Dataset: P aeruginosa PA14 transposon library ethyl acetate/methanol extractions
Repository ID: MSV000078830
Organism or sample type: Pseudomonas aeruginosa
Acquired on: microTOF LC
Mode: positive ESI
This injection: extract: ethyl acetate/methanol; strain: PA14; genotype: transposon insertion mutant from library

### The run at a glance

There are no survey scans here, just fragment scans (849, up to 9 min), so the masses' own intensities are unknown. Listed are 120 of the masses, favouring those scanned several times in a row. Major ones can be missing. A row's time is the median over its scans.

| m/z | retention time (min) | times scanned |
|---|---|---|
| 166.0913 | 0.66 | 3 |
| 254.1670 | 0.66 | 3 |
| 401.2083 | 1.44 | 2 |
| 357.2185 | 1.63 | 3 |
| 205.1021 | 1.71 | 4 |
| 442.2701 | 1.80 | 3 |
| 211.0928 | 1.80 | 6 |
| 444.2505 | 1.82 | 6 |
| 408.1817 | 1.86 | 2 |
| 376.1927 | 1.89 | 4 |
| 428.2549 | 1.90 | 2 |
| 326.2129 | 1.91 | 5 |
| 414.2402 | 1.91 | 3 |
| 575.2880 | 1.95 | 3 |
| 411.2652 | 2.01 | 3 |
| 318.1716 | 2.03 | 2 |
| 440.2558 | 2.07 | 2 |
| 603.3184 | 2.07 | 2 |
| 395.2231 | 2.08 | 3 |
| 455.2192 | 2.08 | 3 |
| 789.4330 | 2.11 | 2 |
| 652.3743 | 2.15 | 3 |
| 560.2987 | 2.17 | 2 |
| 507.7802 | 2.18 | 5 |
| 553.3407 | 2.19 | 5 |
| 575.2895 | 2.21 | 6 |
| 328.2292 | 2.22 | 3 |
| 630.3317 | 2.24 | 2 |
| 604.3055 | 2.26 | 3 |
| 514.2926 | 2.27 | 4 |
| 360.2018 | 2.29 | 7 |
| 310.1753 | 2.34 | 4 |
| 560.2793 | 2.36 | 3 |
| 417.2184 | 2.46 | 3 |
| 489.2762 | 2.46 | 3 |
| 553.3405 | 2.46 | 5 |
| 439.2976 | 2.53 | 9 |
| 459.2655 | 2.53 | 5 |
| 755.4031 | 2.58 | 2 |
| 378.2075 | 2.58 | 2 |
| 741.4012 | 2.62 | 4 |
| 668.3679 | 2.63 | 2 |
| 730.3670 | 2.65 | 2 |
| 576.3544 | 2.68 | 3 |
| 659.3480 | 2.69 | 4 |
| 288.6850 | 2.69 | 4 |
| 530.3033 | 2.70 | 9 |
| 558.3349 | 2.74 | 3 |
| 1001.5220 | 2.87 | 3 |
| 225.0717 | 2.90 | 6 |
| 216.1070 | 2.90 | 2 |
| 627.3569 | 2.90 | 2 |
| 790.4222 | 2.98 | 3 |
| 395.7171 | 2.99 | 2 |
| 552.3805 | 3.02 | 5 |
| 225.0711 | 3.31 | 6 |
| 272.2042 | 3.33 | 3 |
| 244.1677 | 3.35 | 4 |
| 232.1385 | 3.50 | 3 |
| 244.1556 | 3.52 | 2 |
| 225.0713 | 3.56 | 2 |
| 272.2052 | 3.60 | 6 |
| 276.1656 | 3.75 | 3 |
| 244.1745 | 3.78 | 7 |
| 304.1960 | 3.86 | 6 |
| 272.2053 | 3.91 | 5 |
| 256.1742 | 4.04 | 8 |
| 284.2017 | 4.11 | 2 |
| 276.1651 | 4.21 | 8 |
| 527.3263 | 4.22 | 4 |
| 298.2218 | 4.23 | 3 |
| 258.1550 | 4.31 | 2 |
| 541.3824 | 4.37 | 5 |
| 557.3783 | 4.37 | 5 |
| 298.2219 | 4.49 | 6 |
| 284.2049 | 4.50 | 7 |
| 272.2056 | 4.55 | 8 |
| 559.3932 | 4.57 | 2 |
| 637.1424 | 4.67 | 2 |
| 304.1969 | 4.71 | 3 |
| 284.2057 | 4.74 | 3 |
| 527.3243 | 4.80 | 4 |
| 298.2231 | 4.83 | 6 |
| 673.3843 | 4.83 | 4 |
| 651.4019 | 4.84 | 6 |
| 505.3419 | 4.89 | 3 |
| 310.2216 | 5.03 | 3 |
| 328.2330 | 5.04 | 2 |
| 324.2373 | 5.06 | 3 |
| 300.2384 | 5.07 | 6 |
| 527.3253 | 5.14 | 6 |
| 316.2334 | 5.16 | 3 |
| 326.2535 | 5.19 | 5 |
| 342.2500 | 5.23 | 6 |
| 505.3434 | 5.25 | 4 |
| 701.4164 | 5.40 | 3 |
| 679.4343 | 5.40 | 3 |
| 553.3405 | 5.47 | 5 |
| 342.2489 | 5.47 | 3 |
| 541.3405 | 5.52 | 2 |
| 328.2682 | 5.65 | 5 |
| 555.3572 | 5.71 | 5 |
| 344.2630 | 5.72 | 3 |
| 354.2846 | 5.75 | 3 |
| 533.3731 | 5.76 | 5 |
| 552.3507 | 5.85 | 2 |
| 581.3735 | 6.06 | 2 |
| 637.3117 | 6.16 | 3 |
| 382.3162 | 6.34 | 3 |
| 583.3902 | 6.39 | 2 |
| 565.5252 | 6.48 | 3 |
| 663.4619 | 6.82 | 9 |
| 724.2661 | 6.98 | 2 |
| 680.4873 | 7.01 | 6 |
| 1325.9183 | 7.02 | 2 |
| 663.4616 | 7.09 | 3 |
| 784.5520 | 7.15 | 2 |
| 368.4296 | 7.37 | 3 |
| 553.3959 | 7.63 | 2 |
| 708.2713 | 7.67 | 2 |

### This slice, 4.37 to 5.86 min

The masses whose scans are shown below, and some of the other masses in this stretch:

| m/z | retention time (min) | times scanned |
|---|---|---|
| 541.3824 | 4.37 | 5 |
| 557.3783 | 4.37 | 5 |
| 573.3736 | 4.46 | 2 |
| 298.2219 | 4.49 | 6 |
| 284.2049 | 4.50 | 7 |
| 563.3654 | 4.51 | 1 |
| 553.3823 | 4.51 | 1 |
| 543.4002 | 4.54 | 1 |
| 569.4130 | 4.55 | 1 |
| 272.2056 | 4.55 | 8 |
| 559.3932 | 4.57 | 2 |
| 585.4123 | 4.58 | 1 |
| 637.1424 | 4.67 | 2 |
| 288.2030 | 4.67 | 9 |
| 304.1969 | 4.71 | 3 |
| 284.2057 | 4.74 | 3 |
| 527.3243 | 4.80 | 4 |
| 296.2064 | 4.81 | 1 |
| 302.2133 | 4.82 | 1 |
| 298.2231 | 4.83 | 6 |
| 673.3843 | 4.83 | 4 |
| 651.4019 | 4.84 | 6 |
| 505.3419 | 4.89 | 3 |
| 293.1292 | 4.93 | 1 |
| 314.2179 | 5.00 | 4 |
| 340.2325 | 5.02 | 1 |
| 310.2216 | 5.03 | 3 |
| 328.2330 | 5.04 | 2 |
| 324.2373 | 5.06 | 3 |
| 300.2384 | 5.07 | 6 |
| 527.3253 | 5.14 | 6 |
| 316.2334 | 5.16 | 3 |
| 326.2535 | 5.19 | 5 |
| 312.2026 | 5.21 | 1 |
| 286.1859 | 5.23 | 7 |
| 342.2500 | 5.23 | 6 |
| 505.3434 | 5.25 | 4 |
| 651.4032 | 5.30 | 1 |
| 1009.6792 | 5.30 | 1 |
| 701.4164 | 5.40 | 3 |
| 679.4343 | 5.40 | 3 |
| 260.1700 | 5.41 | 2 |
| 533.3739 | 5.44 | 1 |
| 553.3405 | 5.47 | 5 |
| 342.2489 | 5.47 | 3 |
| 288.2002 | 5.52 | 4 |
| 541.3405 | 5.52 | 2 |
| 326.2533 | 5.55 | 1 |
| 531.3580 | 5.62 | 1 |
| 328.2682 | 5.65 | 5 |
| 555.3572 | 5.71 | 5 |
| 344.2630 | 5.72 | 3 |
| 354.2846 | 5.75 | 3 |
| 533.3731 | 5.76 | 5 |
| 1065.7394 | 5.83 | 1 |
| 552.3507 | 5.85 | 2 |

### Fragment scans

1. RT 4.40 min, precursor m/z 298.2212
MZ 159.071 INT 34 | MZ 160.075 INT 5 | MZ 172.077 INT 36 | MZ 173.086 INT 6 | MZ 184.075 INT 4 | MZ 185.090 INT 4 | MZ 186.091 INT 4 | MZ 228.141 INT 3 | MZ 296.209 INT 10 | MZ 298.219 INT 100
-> Tentatively CCCCCCCCC=CCc1cc(=O)c2ccccc2[nH]1 or a related isomer (C20H27NO, [M+H]+).

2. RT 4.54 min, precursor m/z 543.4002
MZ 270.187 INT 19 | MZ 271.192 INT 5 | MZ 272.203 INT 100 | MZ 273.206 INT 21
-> Best ion formula, uncertain: C36H51N2O2+.
Peak formulas, by exact mass:
- m/z 272.203 C18H26NO+
- m/z 270.187 C18H24NO+

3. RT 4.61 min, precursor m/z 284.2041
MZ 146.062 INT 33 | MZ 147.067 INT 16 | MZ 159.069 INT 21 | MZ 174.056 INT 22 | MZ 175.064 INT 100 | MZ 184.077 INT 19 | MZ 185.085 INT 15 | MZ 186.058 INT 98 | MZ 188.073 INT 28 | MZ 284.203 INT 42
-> Best ion formula, uncertain: C19H26NO+. This scan alone may not settle the call. Much of the strong signal is not assigned to this ion.

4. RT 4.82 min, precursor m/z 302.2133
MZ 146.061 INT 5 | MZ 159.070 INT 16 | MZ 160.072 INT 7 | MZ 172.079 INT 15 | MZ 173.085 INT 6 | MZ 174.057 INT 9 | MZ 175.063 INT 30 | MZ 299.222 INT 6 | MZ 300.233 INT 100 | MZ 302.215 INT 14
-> Best ion formula, uncertain: C19H28NO2+. This scan alone may not settle the call. Much of the strong signal is not assigned to this ion.

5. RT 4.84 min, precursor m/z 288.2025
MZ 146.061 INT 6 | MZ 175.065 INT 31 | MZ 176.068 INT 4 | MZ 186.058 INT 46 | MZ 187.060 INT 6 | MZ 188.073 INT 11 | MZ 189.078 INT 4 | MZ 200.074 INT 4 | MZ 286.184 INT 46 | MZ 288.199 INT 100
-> Reads as calcium adduct ion (CaC17H30N+).

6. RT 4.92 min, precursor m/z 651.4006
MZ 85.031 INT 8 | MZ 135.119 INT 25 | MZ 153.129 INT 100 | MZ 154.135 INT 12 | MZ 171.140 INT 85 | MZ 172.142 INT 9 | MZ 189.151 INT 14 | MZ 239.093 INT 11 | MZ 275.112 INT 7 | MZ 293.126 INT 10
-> Ion formula C32H59O13+; adduct and structure open.

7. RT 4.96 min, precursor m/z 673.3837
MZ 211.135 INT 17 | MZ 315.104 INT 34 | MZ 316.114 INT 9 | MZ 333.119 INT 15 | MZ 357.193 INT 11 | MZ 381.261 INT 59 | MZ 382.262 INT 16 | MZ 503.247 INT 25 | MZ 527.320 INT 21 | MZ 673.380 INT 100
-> Tentatively Rha-Rha-C10-C10, CCCCCCCC(CC(=O)O)OC(=O)CC(CCCCCCC)OC1OC(C)C(O)C(O)C1OC1OC(C)C(O)C(O)C1O or a related isomer (C32H58O13, [M+Na]+). Likely class: Fatty Acyls.
Peak formulas, by exact mass:
- m/z 673.380 precursor
- m/z 527.320 C26H48NaO9+
- m/z 357.193 C18H29O7+
- m/z 211.135 C12H19O3+

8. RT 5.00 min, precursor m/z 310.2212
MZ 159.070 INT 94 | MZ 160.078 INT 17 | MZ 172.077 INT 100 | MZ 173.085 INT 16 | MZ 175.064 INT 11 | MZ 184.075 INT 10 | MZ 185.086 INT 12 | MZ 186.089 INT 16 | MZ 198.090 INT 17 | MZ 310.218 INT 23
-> Likely formula C21H27NO ([M+H]+, ion C21H28NO+). Likely class: Quinolines and derivatives.
Chance of each structure for C21H27NO [M+H]+:
- 0.12 CCCCCC=CCC=CCCc1cc(=O)c2ccccc2[nH]1 (in silico)
- 0.03 1-methyl-2-undeca-1,5-dienylquinolin-4-one, CCCCCC=CCCC=Cc1cc(=O)c2ccccc2n1C
- 0.85 none of these
Peak formulas, by exact mass:
- m/z 310.218 precursor
- m/z 198.090 C13H12NO+
- m/z 186.089 C12H12NO+
- m/z 184.075 C12H10NO+
- m/z 172.077 C11H10NO+

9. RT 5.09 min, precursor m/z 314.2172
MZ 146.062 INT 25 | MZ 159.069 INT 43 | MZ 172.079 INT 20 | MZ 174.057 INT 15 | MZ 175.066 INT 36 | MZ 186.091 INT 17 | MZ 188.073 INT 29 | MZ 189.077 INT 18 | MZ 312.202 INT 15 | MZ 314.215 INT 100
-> Likely formula C20H27NO2 ([M+H]+, ion C20H28NO2+).

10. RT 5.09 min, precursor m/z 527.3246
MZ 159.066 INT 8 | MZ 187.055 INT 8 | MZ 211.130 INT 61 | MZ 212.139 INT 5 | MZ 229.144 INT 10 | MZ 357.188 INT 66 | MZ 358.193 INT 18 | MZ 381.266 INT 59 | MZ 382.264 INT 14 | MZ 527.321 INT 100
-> [M+Na]+ of C26H48O9; probably Rha-C10-C10, CCCCCCCC(CC(=O)O)OC(=O)CC(CCCCCCC)OC1OC(C)C(O)C(O)C1O or a near isomer. Likely class: Fatty Acyls.
Peak formulas, by exact mass:
- m/z 527.321 precursor
- m/z 381.266 C22H37O5+
- m/z 229.144 C12H21O4+
- m/z 159.066 C7H11O4+

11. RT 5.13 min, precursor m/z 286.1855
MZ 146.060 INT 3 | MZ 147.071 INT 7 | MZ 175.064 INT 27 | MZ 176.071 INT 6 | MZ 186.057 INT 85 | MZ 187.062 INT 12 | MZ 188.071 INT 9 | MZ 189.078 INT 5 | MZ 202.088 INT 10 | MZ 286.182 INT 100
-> Reads as calcium adduct ion (CaC17H28N+).

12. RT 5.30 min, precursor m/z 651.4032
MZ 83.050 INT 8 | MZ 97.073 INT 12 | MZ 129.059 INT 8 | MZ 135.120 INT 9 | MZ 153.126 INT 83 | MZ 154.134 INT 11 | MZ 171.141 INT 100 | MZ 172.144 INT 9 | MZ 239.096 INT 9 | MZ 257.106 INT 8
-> Best ion formula, uncertain: C32H59O13+. This scan alone may not settle the call. Much of the strong signal is not assigned to this ion.

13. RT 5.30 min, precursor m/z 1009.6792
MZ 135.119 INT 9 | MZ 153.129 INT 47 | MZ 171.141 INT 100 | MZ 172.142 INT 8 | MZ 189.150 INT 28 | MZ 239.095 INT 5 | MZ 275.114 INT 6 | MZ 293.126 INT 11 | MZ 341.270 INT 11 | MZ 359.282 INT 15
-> Best ion formula, uncertain: C52H97O18+. Another ion of the same compound would help confirm this. Much of the strong signal is not assigned to this ion.

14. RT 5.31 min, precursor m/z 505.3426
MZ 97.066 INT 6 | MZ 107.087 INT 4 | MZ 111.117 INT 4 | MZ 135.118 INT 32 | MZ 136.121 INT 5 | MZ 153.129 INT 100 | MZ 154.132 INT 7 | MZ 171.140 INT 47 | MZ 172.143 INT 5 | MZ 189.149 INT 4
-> [M+H]+ of C26H48O9; probably Rha-C10-C10, CCCCCCCC(CC(=O)O)OC(=O)CC(CCCCCCC)OC1OC(C)C(O)C(O)C1O or a near isomer. Much of the strong signal is not assigned to this ion.

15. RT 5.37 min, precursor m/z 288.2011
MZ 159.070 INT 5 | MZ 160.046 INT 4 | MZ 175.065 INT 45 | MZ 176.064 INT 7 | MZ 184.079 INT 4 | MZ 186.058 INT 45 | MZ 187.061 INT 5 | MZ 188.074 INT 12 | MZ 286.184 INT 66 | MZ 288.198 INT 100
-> Reads as calcium adduct ion (CaC17H30N+).

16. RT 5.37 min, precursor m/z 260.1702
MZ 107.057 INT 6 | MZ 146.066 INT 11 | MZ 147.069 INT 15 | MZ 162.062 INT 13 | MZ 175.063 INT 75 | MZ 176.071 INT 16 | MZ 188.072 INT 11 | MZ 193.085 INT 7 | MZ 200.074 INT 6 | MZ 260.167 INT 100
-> Reads as calcium adduct ion (CaC15H26N+). This scan alone may not settle the call.

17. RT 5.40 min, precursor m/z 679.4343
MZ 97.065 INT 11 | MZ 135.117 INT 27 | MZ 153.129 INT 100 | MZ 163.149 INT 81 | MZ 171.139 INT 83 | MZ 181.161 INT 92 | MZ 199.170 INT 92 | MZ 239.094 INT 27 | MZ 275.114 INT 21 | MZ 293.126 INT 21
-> Tentatively CCCCCCCCCC(CC(=O)OC(CCCCCCC)CC(=O)O)OC1OC(C)C(O)C(O)C1OC1OC(C)C(O)C(O)C1O or a related isomer (C34H62O13, [M+H]+). Likely class: Fatty Acyls.
Chance of each structure for C34H62O13 [M+H]+:
- 0.18 CCCCCCCCCC(CC(=O)OC(CCCCCCC)CC(=O)O)OC1OC(C)C(O)C(O)C1OC1OC(C)C(O)C(O)C1O
- 0.14 CCCCCCCCCC(CC(=O)O)OC(=O)CC(CCCCCCC)OC1OC(C)C(O)C(O)C1OC1OC(C)C(O)C(O)C1O
- 0.68 none of these
Peak formulas, by exact mass:
- m/z 293.126 C12H21O8+
- m/z 275.114 C12H19O7+
- m/z 239.094 C12H15O5+
- m/z 199.170 C12H23O2+
- m/z 171.139 C10H19O2+
- m/z 163.149 C12H19+
- m/z 153.129 C10H17O+
- m/z 135.117 C10H15+
- m/z 97.065 C6H9O+

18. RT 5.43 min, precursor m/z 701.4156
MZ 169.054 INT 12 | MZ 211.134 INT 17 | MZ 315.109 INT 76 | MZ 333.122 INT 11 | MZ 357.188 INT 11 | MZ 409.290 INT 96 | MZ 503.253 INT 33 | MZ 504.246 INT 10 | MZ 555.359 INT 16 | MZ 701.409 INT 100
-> Appears at about the same time as scan 17, and together they fit one molecule, C34H62O13, as [M+H]+ there and [M+Na]+ here. Going by this scan only: Tentatively CCCCCCCCCC(CC(=O)O)OC(=O)CC(CCCCCCC)OC1OC(C)C(O)C(O)C1OC1OC(C)C(O)C(O)C1O or a related isomer (C34H62O13, [M+Na]+). Likely class: Fatty Acyls.
Chance of each structure for C34H62O13 [M+Na]+:
- 0.38 CCCCCCCCCC(CC(=O)O)OC(=O)CC(CCCCCCC)OC1OC(C)C(O)C(O)C1OC1OC(C)C(O)C(O)C1O
- 0.62 none of these
Peak formulas, by exact mass:
- m/z 701.409 precursor
- m/z 503.253 C24H39O11+
- m/z 315.109 C14H19O8+
- m/z 211.134 C12H19O3+

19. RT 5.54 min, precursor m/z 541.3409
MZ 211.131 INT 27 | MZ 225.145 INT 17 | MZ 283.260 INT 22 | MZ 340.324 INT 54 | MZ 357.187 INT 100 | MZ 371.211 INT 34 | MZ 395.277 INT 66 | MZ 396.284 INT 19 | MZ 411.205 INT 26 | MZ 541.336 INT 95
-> Best ion formula, uncertain: C27H50NaO9+. This scan alone may not settle the call.
Peak formulas, by exact mass:
- m/z 541.336 precursor
- m/z 395.277 C21H40NaO5+
- m/z 371.211 C19H31O7+
- m/z 283.260 C18H35O2+
- m/z 225.145 C11H22NaO3+

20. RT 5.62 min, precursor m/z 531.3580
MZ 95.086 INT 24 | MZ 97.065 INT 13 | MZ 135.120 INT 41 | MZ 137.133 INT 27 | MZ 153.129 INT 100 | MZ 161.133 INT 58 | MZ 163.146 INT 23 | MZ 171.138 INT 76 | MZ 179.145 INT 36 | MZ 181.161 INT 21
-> Best ion formula, uncertain: C28H51O9+. This scan alone may not settle the call.
Chance of each structure for C28H50O9 [M+H]+:
- 0.22 CCCCC=CCCCC(CC(=O)OC(CCCCCCC)CC(=O)O)OC1OC(C)C(O)C(O)C1O
- 0.20 CCCCCCC=CCC(CC(=O)OC(CCCCCCC)CC(=O)O)OC1OC(C)C(O)C(O)C1O
- 0.58 none of these
Peak formulas, by exact mass:
- m/z 179.145 C12H19O+
- m/z 171.138 C10H19O2+
- m/z 163.146 C12H19+
- m/z 161.133 C12H17+
- m/z 153.129 C10H17O+
- m/z 137.133 C10H17+
- m/z 97.065 C6H9O+
- m/z 95.086 C7H11+

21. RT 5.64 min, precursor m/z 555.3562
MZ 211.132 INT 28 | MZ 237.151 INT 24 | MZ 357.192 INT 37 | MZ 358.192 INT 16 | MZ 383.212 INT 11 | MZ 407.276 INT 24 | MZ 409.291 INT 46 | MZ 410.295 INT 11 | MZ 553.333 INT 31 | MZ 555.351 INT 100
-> Tentatively CCCCCCCCCC(CC(=O)O)OC(=O)CC(CCCCCCC)OC1OC(C)C(O)C(O)C1O or a related isomer (C28H52O9, [M+Na]+). This scan alone may not settle the call.
Chance of each structure for C28H52O9 [M+Na]+:
- 0.34 CCCCCCCCCC(CC(=O)O)OC(=O)CC(CCCCCCC)OC1OC(C)C(O)C(O)C1O
- 0.11 CCCCCCCCCC(CC(=O)OC(CCCCCCC)CC(=O)O)OC1OC(C)C(O)C(O)C1O
- 0.55 none of these
Peak formulas, by exact mass:
- m/z 555.351 precursor
- m/z 409.291 C22H42NaO5+
- m/z 407.276 C22H40NaO5+
- m/z 237.151 C14H21O3+

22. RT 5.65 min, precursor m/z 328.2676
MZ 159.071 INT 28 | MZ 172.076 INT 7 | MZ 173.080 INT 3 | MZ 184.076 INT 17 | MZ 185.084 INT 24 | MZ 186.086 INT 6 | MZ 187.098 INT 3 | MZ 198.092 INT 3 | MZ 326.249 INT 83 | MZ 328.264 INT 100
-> Ion formula C22H34NO+; adduct and structure open.

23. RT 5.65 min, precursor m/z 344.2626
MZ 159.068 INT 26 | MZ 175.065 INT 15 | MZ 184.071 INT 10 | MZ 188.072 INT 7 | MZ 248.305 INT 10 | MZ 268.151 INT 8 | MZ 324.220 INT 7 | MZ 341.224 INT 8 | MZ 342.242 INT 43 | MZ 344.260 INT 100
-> Best ion formula, uncertain: C22H34NO2+. This scan alone may not settle the call.

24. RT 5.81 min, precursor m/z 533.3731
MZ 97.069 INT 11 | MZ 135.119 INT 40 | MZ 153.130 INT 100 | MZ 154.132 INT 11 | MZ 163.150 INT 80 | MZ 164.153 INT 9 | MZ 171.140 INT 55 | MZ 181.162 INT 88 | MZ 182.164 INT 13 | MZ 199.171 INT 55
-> Comes out with scan 21, and the two masses fit one molecule, C28H52O9, as [M+Na]+ there and [M+H]+ here. So this ion is probably C28H53O9+.

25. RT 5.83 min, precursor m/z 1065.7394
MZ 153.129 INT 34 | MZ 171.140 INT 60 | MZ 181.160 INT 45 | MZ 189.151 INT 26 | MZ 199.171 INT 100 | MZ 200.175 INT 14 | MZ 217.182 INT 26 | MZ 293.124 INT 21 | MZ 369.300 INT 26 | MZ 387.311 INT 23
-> Tentatively CCCCCCCCCCCC(CC(=O)OC(CCCCC)CC(=O)O)OC1OC(C)C(O)C(O)C1O or a related isomer (C28H52O9, [2M+H]+). Likely class: Fatty Acyls. Another ion of the same compound would help confirm this.
Peak formulas, by exact mass:
- m/z 387.311 C22H43O5+
- m/z 369.300 C22H41O4+
- m/z 293.124 C12H21O8+
- m/z 217.182 C12H25O3+
- m/z 199.171 C12H23O2+
- m/z 181.160 C12H21O+
- m/z 171.140 C10H19O2+
- m/z 153.129 C10H17O+

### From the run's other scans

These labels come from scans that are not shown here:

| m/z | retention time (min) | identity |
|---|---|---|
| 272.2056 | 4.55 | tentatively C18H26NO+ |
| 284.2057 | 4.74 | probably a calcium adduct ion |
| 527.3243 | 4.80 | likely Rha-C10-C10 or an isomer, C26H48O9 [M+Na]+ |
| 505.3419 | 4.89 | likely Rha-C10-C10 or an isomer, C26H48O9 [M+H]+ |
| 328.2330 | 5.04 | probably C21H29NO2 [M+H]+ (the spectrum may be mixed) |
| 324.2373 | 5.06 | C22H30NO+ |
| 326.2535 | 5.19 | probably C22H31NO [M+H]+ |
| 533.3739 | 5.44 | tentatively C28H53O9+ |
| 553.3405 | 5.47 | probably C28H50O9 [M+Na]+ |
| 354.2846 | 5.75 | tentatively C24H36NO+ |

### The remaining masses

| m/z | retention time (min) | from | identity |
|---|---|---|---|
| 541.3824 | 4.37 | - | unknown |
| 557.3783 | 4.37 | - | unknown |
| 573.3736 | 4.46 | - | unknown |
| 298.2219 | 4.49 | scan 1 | tentatively CCCCCCCCC=CCc1cc(=O)c2ccccc2[nH]1 or an isomer, C20H27NO [M+H]+ |
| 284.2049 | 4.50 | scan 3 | tentatively C19H26NO+ (the spectrum may be mixed) |
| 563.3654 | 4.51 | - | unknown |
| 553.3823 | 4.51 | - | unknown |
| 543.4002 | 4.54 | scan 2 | tentatively C36H51N2O2+ |
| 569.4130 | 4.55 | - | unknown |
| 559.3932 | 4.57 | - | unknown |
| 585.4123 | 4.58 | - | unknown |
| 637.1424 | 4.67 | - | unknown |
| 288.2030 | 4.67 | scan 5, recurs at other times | probably a calcium adduct ion (perhaps background, or a peak's tail) |
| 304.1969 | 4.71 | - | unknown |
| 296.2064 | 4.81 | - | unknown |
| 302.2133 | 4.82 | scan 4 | tentatively C19H28NO2+ (the spectrum may be mixed) |
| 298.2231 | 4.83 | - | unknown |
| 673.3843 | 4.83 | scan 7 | tentatively Rha-Rha-C10-C10 or an isomer, C32H58O13 [M+Na]+ |
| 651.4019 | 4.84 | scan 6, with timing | probably [M+H]+ of the molecule that gives 673.3843 (tentatively Rha-Rha-C10-C10 or an isomer) |
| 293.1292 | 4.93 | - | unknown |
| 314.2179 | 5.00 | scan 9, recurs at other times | probably C20H27NO2 [M+H]+ (perhaps background, or a peak's tail) |
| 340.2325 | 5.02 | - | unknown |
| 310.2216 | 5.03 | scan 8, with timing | probably [M+H-H2O]+ of the molecule that gives 328.2330 (C21H29NO2) |
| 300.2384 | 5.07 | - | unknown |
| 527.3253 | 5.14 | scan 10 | likely Rha-C10-C10 or an isomer, C26H48O9 [M+Na]+ |
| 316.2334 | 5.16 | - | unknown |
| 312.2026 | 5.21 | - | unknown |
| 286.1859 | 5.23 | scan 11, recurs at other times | probably a calcium adduct ion (perhaps background, or a peak's tail) |
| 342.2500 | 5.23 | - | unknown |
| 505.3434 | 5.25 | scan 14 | likely Rha-C10-C10 or an isomer, C26H48O9 [M+H]+ (the spectrum may be mixed) |
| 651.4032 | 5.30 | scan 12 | tentatively C32H59O13+ (the spectrum may be mixed) |
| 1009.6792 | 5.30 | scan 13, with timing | probably [2M+H]+ of the molecule that gives 505.3434 (likely Rha-C10-C10 or an isomer) |
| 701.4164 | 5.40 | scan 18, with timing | tentatively CCCCCCCCCC(CC(=O)O)OC(=O)CC(CCCCCCC)OC1OC(C)C(O)C(O)C1OC1OC(C)C(O)C(O)C1O or an isomer, C34H62O13 [M+Na]+, though it may just be [M+Na]+ of the molecule that gives 679.4343 (C34H62O13) |
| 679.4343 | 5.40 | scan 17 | tentatively CCCCCCCCCC(CC(=O)OC(CCCCCCC)CC(=O)O)OC1OC(C)C(O)C(O)C1OC1OC(C)C(O)C(O)C1O or an isomer, C34H62O13 [M+H]+ |
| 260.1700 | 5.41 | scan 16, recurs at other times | probably a calcium adduct ion (perhaps background, or a peak's tail) |
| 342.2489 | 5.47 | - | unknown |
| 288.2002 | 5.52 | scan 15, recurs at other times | probably a calcium adduct ion (perhaps background, or a peak's tail) |
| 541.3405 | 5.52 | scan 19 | tentatively C27H50NaO9+ |
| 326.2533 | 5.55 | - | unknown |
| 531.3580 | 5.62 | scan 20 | tentatively C28H51O9+ |
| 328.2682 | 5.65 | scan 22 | probably C22H34NO+ |
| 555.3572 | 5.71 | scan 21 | tentatively CCCCCCCCCC(CC(=O)O)OC(=O)CC(CCCCCCC)OC1OC(C)C(O)C(O)C1O or an isomer, C28H52O9 [M+Na]+ |
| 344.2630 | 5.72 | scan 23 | tentatively C22H34NO2+ |
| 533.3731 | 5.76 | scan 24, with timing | probably [M+H]+ of the molecule that gives 555.3572 (C28H52O9) |
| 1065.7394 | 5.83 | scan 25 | tentatively CCCCCCCCCCCC(CC(=O)OC(CCCCC)CC(=O)O)OC1OC(C)C(O)C(O)C1O or an isomer, C28H52O9 [2M+H]+ |
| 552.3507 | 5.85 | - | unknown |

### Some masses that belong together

- At 4.83 min, 2 masses probably come from one molecule, tentatively Rha-Rha-C10-C10 or an isomer (C32H58O13): 673.3843 [M+Na]+ and 651.4019 [M+H]+.
- At 5.04 min, 2 masses probably come from one molecule, C21H29NO2: 328.2330 [M+H]+ and 310.2216 [M+H-H2O]+.
- At 5.25 min, 2 masses probably come from one molecule, likely Rha-C10-C10 or an isomer (C26H48O9): 505.3434 [M+H]+ and 1009.6792 [2M+H]+.
- At 5.71 min, 2 masses probably come from one molecule, tentatively CCCCCCCCCC(CC(=O)O)OC(=O)CC(CCCCCCC)OC1OC(C)C(O)C(O)C1O or an isomer (C28H52O9): 555.3572 [M+Na]+ and 533.3731 [M+H]+.